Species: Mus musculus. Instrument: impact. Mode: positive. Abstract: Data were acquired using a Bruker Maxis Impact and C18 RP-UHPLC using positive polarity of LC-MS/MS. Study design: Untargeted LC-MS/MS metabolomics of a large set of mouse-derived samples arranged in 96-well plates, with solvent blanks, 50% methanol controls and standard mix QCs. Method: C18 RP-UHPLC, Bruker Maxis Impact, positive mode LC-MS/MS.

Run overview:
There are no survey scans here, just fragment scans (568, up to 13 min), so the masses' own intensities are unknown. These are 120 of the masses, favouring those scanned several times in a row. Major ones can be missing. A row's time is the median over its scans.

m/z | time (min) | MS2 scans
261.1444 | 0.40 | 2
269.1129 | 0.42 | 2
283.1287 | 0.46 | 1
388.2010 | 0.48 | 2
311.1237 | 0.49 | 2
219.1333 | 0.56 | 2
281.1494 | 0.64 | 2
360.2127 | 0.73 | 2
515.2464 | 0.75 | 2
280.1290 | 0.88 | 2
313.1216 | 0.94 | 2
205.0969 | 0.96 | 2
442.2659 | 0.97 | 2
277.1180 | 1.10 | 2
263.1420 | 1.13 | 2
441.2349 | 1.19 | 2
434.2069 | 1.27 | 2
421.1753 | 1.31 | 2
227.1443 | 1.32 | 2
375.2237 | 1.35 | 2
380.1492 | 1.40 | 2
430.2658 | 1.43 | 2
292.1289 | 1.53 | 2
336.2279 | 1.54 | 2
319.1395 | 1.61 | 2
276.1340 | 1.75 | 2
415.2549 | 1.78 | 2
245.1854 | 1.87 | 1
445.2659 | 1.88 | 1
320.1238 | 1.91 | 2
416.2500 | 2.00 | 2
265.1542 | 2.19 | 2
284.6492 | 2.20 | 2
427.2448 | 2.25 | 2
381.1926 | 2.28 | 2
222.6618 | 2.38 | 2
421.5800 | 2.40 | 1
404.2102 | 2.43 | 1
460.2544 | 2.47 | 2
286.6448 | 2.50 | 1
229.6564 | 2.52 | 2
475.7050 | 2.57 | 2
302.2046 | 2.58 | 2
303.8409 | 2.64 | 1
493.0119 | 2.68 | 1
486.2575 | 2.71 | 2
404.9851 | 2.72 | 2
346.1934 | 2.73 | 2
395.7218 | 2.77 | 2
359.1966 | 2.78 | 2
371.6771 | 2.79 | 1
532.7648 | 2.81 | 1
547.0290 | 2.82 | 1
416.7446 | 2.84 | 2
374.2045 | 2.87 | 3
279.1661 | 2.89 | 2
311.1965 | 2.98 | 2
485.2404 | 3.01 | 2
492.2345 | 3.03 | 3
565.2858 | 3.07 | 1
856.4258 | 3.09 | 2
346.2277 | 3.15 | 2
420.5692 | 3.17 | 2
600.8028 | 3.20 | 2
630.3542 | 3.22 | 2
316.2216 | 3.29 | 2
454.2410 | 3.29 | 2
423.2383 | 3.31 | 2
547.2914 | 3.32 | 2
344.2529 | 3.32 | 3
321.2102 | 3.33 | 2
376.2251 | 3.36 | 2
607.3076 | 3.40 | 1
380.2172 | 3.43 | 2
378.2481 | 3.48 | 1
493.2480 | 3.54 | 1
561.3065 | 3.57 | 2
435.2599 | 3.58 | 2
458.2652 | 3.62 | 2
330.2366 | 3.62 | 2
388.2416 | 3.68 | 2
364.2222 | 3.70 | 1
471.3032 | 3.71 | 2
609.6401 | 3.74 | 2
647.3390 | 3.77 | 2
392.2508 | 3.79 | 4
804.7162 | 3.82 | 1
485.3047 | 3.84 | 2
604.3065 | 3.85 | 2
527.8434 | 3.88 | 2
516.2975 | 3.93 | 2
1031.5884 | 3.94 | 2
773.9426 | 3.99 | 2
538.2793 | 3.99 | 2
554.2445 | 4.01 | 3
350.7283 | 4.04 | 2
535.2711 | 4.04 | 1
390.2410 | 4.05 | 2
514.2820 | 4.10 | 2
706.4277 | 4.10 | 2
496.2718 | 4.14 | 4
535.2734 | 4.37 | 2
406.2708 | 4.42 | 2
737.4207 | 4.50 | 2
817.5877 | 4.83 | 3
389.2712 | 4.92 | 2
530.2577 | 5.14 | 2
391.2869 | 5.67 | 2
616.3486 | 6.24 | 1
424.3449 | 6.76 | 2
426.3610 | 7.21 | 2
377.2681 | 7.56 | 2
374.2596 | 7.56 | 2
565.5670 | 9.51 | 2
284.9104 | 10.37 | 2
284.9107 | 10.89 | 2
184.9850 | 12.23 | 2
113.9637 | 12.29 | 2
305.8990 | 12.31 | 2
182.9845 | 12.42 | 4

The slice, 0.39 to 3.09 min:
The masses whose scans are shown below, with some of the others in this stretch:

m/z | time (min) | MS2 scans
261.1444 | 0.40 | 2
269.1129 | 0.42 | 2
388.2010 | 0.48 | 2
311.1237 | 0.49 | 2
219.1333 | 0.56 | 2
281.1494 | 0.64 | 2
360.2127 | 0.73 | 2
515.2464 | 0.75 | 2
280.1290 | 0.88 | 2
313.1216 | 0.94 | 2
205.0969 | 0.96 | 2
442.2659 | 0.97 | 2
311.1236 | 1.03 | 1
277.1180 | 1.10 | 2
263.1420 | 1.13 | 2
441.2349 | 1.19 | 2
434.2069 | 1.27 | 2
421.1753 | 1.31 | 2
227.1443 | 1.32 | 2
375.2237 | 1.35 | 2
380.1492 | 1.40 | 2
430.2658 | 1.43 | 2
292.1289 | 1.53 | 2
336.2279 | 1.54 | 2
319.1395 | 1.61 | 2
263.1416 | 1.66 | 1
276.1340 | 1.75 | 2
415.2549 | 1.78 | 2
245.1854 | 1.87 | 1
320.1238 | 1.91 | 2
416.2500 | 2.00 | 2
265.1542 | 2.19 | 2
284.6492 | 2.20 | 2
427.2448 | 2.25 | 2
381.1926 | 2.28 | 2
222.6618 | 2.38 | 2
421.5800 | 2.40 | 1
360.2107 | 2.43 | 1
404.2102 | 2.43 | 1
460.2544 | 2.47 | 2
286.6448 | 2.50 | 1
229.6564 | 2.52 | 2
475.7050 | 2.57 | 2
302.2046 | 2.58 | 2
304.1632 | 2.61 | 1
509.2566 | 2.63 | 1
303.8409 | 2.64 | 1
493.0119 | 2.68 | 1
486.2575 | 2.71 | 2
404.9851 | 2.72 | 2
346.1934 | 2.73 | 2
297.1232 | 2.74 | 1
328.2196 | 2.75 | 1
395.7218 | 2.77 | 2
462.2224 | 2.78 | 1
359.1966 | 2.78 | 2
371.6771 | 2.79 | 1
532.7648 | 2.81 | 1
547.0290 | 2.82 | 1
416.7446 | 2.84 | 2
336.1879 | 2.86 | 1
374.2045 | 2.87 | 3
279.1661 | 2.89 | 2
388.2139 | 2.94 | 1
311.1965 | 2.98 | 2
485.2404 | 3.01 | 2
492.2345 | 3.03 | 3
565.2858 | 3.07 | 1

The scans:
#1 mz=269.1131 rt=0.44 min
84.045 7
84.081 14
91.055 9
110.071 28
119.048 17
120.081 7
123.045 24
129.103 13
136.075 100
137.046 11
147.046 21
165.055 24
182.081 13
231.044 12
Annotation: Fragment formulas: 165.055 C9H9O3+, 147.046 C9H7O2+, 136.075 C8H10NO+, 123.045 C7H7O2+, 119.048 C8H7O+, 84.081 C5H10N+. [M+H]+ of C12H16N2O5; a weak lead is Ser-Tyr, NC(CO)C(=O)NC(Cc1ccc(O)cc1)C(=O)O or something close to it. Likely class: Carboxylic acids and derivatives.

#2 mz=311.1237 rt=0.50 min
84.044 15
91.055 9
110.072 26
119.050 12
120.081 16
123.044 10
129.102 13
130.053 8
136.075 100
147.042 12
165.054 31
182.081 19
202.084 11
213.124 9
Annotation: Precursor loses C5H7NO3 to 182.081. Fragment formulas: 182.081 C9H12NO3+, 165.054 C9H9O3+, 136.075 C8H10NO+. Likely Glutamyltyrosine, NC(CCC(=O)NC(Cc1ccc(O)cc1)C(=O)O)C(=O)O (C14H18N2O6, [M+H]+).
Candidates for C14H18N2O6 [M+H]+, with the chance of each: Glutamyltyrosine, NC(CCC(=O)NC(Cc1ccc(O)cc1)C(=O)O)C(=O)O: 0.84; other: 0.16

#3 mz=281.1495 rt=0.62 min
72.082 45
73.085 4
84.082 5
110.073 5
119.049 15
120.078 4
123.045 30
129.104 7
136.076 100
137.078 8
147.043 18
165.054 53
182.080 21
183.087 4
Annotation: Peaks explained: 165.054 C9H9O3+, 136.076 C8H10NO+. Likely formula C14H20N2O4 ([M+H]+, ion C14H21N2O4+).

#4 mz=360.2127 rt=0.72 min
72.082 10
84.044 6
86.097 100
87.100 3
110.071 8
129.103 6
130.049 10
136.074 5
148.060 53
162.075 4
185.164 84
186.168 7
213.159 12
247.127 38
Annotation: Likely formula C16H29N3O6 ([M+H]+, ion C16H30N3O6+).
Candidates for C16H29N3O6 [M+H]+, with the chance of each: Leu-Val-Glu, CC(C)CC(N)C(=O)NC(C(=O)NC(CCC(=O)O)C(=O)O)C(C)C: 0.18; Ile-Val-Glu, CCC(C)C(N)C(=O)NC(C(=O)NC(CCC(=O)O)C(=O)O)C(C)C: 0.09; Val-Leu-Glu, CC(C)CC(NC(=O)C(N)C(C)C)C(=O)NC(CCC(=O)O)C(=O)O: 0.04; other: 0.69

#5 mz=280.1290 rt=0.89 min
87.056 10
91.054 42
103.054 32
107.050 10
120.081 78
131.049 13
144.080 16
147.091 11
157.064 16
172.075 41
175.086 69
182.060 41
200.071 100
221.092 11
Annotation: Assigned product ions: 200.071 C12H10NO2+, 175.086 C10H11N2O+, 91.054 C7H7+. Likely asparaginyl-phenylalanine, NC(=O)CC(N)C(=O)NC(Cc1ccccc1)C(=O)O or a close isomer (C13H17N3O4, [M+H]+). Likely class: Carboxylic acids and derivatives.

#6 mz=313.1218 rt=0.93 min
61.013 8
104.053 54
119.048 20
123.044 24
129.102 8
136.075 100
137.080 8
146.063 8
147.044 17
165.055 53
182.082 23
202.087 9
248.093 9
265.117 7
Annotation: Peaks explained: 165.055 C9H9O3+, 136.075 C8H10NO+, 104.053 C4H10NS+. Likely Methionyl-tyrosine, CSCCC(N)C(=O)NC(Cc1ccc(O)cc1)C(=O)O or a close isomer (C14H20N2O4S, [M+H]+).

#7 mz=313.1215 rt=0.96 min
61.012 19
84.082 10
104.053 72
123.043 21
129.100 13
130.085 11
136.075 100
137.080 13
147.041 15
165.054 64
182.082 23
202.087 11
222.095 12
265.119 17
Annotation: Precursor loses CH4S to 265.119. Assigned product ions: 136.075 C8H10NO+, 104.053 C4H10NS+. Likely Methionyl-tyrosine, CSCCC(N)C(=O)NC(Cc1ccc(O)cc1)C(=O)O or a close isomer (C14H20N2O4S, [M+H]+). Likely class: Carboxylic acids and derivatives.

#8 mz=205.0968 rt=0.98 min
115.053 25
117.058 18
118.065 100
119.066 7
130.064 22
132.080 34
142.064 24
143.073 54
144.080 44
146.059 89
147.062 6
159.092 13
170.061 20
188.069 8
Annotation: Precursor loses H2O + NH3 to 170.061, CH2O2 to 159.092, C2H5NO2 to 130.064. Fragment formulas: 146.059 C9H8NO+, 118.065 C8H8N+. Likely Tryptophan, NC(Cc1c[nH]c2ccccc12)C(=O)O (C11H12N2O2, [M+H]+).
Candidates for C11H12N2O2 [M+H]+, with the chance of each: Tryptophan, NC(Cc1c[nH]c2ccccc12)C(=O)O: 0.72; other: 0.28

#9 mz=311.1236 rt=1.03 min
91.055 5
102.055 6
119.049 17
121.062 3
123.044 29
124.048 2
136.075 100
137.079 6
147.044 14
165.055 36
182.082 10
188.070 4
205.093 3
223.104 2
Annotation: Precursor loses C5H7NO3 to 182.082. Likely Glutamyltyrosine, NC(CCC(=O)NC(Cc1ccc(O)cc1)C(=O)O)C(=O)O (C14H18N2O6, [M+H]+). A better scan would help confirm this.
Candidates for C14H18N2O6 [M+H]+, with the chance of each: Glutamyltyrosine, NC(CCC(=O)NC(Cc1ccc(O)cc1)C(=O)O)C(=O)O: 0.72; other: 0.28

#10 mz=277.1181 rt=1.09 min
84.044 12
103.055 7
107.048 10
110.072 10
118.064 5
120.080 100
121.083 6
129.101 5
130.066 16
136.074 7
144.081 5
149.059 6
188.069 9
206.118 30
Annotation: Likely formula C14H16N2O4 ([M+H]+, ion C14H17N2O4+). Likely class: Carboxylic acids and derivatives.

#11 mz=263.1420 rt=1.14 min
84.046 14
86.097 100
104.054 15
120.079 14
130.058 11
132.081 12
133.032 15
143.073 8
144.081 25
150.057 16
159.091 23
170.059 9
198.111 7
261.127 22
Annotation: Assigned product ions: 159.091 C10H11N2+, 150.057 C5H12NO2S+, 144.081 C10H10N+, 133.032 C5H9O2S+, 104.054 C4H10NS+, 86.097 C5H12N+. [M+H]+ of C11H22N2O3S; a weak lead is Leu-met, CSCCC(NC(=O)C(N)CC(C)C)C(=O)O or something close to it.

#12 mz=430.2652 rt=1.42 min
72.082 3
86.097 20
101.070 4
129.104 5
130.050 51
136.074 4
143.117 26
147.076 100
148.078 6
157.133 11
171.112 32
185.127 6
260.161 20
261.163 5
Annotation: Likely formula C19H35N5O6 ([M+H]+, ion C19H36N5O6+). A better scan would help confirm this.
Candidates for C19H35N5O6 [M+H]+, with the chance of each: CC(C)CC(NC(=O)C(NC(=O)C(C)N)C(C)C)C(=O)NC(CCC(N)=O)C(=O)O (in silico): 0.08; CCC(C)C(NC(=O)C(NC(=O)C(C)N)C(C)C)C(=O)NC(CCC(N)=O)C(=O)O (in silico): 0.03; other: 0.89

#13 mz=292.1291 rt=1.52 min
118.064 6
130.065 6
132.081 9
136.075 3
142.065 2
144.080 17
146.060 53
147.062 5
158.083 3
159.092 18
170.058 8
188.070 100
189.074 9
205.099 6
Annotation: Fragments: 188.070 C11H10NO2+, 159.092 C10H11N2+, 146.060 C9H8NO+. [M+H]+ of C14H17N3O4; a weak lead is NC(CO)C(=O)NC(Cc1c[nH]c2ccccc12)C(=O)O or something close to it.

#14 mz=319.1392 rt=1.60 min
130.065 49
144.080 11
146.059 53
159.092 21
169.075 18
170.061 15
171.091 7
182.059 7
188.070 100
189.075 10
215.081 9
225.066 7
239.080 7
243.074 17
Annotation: [M+H]+ of C15H18N4O4; a weak lead is Asn-Trp, NC(=O)CC(N)C(=O)NC(Cc1c[nH]c2ccccc12)C(=O)O or something close to it. A better scan would help confirm this.

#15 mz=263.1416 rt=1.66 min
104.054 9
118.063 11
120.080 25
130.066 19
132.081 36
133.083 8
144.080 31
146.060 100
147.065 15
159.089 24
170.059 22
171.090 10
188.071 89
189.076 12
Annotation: Tentative composition C14H19N2O3+. This spectrum alone may not be enough to confirm it.
Candidates for C14H18N2O3 [M+H]+, with the chance of each: COc1cc(C=CC(=O)N2CCNCC2)ccc1O: 0.15; other: 0.85

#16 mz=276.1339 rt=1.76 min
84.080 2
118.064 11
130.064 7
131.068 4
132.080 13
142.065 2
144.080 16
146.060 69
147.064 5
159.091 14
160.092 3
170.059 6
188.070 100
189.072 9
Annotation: Fragments: 188.070 C11H10NO2+, 159.091 C10H11N2+, 146.060 C9H8NO+, 144.080 C10H10N+. Likely Alanyl-tryptophan, CC(N)C(=O)NC(Cc1c[nH]c2ccccc12)C(=O)O or a close isomer (C14H17N3O3, [M+H]+).

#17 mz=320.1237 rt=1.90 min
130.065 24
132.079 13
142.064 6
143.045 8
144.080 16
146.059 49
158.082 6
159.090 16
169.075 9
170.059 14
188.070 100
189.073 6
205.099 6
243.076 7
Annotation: Peaks explained: 188.070 C11H10NO2+, 146.059 C9H8NO+. [M+H]+ of C15H17N3O5; a weak lead is aspartyltryptophan, NC(CC(=O)O)C(=O)NC(Cc1c[nH]c2ccccc12)C(=O)O or something close to it.

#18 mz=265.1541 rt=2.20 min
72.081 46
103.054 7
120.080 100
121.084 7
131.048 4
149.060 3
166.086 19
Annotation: Assigned product ions: 166.086 C9H12NO2+, 103.054 C8H7+, 72.081 C4H10N+. Likely formula C14H20N2O3 ([M+H]+, ion C14H21N2O3+).
Candidates for C14H20N2O3 [M+H]+, with the chance of each: Valylphenylalanine, CC(C)C(N)C(=O)NC(Cc1ccccc1)C(=O)O: 0.10; other: 0.90

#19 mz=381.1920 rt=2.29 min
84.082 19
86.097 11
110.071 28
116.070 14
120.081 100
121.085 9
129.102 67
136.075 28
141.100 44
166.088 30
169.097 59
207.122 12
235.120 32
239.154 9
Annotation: Tentative composition C16H25N6O5+. Another ion of the same compound would help confirm this.

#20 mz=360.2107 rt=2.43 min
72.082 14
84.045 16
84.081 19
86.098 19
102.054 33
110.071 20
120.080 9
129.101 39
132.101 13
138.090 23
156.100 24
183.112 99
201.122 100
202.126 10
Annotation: Tentative composition C16H30N3O6+. A better scan would help confirm this.

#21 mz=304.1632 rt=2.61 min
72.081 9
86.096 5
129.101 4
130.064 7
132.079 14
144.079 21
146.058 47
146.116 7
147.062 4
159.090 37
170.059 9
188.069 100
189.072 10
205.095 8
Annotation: Fragment formulas: 188.069 C11H10NO2+, 170.059 C11H8NO+, 146.116 C7H16NO2+, 144.079 C10H10N+, 130.064 C9H8N+, 72.081 C4H10N+. [M+H]+ of C16H21N3O3; a weak lead is Val-trp, CC(C)C(N)C(=O)NC(Cc1c[nH]c2ccccc12)C(=O)O or something close to it.

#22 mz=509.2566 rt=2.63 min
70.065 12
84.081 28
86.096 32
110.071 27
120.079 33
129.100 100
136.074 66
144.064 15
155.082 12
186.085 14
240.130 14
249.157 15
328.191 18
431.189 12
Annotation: Tentative composition C24H37N4O8+. A better scan would help confirm this.

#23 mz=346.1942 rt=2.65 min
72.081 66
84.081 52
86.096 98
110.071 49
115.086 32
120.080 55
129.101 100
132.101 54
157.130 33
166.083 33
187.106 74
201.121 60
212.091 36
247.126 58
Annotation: Assigned ions: 187.106 C8H15N2O3+, 86.096 C5H12N+, 72.081 C4H10N+. Tentative composition C15H28N3O6+.
Candidates for C15H27N3O6 [M+H]+, with the chance of each: Val-Asp-Ile, CCC(C)C(NC(=O)C(CC(=O)O)NC(=O)C(N)C(C)C)C(=O)O: 0.06; Asp-Val-Leu, CC(C)CC(NC(=O)C(NC(=O)C(N)CC(=O)O)C(C)C)C(=O)O: 0.05; Val-Asp-Leu, CC(C)CC(NC(=O)C(CC(=O)O)NC(=O)C(N)C(C)C)C(=O)O: 0.05; CCCC(N)C(=O)NC(CC(=O)O)C(=O)NC(CC(C)C)C(=O)O (in silico): 0.04; other: 0.80

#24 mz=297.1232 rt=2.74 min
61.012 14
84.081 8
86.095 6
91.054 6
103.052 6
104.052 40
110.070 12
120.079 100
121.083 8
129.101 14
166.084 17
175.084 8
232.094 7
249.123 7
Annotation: Fragments: 249.123 C13H17N2O3+, 104.052 C4H10NS+, 84.081 C5H10N+, 61.012 C2H5S+. Likely H-Met-Phe-OH, CSCCC(N)C(=O)NC(Cc1ccccc1)C(=O)O or a close isomer (C14H20N2O3S, [M+H]+). Likely class: Carboxylic acids and derivatives.
Candidates for C14H20N2O3S [M+H]+, with the chance of each: H-Met-Phe-OH, CSCCC(N)C(=O)NC(Cc1ccccc1)C(=O)O: 0.31; other: 0.69

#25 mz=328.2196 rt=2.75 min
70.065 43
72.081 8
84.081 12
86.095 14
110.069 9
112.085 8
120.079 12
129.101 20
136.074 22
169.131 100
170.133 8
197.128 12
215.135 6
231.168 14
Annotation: Peaks explained: 197.128 C10H17N2O2+, 86.095 C5H12N+, 84.081 C5H10N+, 72.081 C4H10N+, 70.065 C4H8N+. Likely formula C16H29N3O4 ([M+H]+, ion C16H30N3O4+).

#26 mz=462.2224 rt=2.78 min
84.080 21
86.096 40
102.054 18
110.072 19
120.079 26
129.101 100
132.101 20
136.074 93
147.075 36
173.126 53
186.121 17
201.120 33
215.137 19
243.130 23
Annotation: Tentative composition C21H33N3NaO7+. Another ion of the same compound would help confirm this.

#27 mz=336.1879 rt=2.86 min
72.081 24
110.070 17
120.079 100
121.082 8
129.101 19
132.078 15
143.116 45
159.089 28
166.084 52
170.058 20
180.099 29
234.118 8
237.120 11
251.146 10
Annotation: Fragments: 180.099 C5H14N3O4+, 166.084 C4H12N3O4+, 72.081 C4H10N+. [M+H]+ of C17H25N3O4; a weak lead is Val-Ala-Phe, CC(NC(=O)C(N)C(C)C)C(=O)NC(Cc1ccccc1)C(=O)O or something close to it. Likely class: Polypeptides.

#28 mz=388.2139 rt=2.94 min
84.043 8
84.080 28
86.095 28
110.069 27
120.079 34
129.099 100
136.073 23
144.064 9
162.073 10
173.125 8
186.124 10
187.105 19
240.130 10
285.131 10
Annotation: Tentative composition C22H30NO5+. This spectrum alone may not be enough to confirm it.

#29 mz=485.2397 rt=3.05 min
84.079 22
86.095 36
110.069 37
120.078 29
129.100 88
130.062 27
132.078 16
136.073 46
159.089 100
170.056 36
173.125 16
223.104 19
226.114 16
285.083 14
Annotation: Tentative composition C20H38KN4O7+. Another ion of the same compound would help confirm this.

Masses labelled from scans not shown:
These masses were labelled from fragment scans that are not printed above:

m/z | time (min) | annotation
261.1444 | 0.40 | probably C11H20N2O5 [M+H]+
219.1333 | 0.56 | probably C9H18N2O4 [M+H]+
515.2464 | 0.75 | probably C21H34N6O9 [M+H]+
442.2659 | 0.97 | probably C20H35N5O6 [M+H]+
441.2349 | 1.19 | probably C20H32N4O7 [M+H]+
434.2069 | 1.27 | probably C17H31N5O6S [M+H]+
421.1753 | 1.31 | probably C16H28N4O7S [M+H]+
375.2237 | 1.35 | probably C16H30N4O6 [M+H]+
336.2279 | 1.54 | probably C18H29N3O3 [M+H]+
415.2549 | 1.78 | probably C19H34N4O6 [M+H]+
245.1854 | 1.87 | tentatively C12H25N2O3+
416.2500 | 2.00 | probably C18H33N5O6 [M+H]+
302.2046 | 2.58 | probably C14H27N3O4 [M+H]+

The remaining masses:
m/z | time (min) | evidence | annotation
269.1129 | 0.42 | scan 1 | tentatively Ser-Tyr or an isomer, C12H16N2O5 [M+H]+
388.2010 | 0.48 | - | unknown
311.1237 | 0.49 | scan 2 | likely Glutamyltyrosine, C14H18N2O6 [M+H]+
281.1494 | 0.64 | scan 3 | probably C14H20N2O4 [M+H]+
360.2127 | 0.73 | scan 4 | probably C16H29N3O6 [M+H]+
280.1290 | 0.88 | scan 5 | likely asparaginyl-phenylalanine or an isomer, C13H17N3O4 [M+H]+
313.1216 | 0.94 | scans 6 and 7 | likely Methionyl-tyrosine or an isomer, C14H20N2O4S [M+H]+
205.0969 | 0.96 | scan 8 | likely Tryptophan, C11H12N2O2 [M+H]+
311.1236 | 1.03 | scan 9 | likely Glutamyltyrosine, C14H18N2O6 [M+H]+
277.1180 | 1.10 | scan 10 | probably C14H16N2O4 [M+H]+
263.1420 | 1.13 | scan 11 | tentatively Leu-met or an isomer, C11H22N2O3S [M+H]+
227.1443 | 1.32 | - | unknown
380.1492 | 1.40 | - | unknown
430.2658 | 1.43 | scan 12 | probably C19H35N5O6 [M+H]+
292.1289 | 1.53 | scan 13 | tentatively NC(CO)C(=O)NC(Cc1c[nH]c2ccccc12)C(=O)O or an isomer, C14H17N3O4 [M+H]+
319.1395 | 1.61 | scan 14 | tentatively Asn-Trp or an isomer, C15H18N4O4 [M+H]+
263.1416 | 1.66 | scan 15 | tentatively C14H19N2O3+
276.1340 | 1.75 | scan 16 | likely Alanyl-tryptophan or an isomer, C14H17N3O3 [M+H]+
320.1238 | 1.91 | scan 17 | tentatively aspartyltryptophan or an isomer, C15H17N3O5 [M+H]+
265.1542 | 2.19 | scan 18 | probably C14H20N2O3 [M+H]+
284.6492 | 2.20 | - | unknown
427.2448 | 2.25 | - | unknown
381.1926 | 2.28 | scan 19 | tentatively C16H25N6O5+
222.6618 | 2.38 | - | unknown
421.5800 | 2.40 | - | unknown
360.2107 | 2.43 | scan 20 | tentatively C16H30N3O6+
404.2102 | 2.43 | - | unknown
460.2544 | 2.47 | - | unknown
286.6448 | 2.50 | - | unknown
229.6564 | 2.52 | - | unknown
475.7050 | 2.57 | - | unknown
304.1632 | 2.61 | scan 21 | tentatively Val-trp or an isomer, C16H21N3O3 [M+H]+
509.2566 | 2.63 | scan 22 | tentatively C24H37N4O8+
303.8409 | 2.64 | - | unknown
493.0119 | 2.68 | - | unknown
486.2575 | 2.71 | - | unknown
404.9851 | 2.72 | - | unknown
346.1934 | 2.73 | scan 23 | tentatively C15H28N3O6+
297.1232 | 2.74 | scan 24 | likely H-Met-Phe-OH or an isomer, C14H20N2O3S [M+H]+
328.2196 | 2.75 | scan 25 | probably C16H29N3O4 [M+H]+
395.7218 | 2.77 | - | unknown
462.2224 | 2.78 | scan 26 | tentatively C21H33N3NaO7+
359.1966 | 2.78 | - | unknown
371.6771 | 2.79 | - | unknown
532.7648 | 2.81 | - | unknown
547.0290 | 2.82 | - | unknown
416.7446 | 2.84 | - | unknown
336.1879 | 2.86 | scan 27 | tentatively Val-Ala-Phe or an isomer, C17H25N3O4 [M+H]+
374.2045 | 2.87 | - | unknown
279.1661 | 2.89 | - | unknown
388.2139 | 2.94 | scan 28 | tentatively C22H30NO5+
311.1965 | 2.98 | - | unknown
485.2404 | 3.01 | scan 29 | tentatively C20H38KN4O7+
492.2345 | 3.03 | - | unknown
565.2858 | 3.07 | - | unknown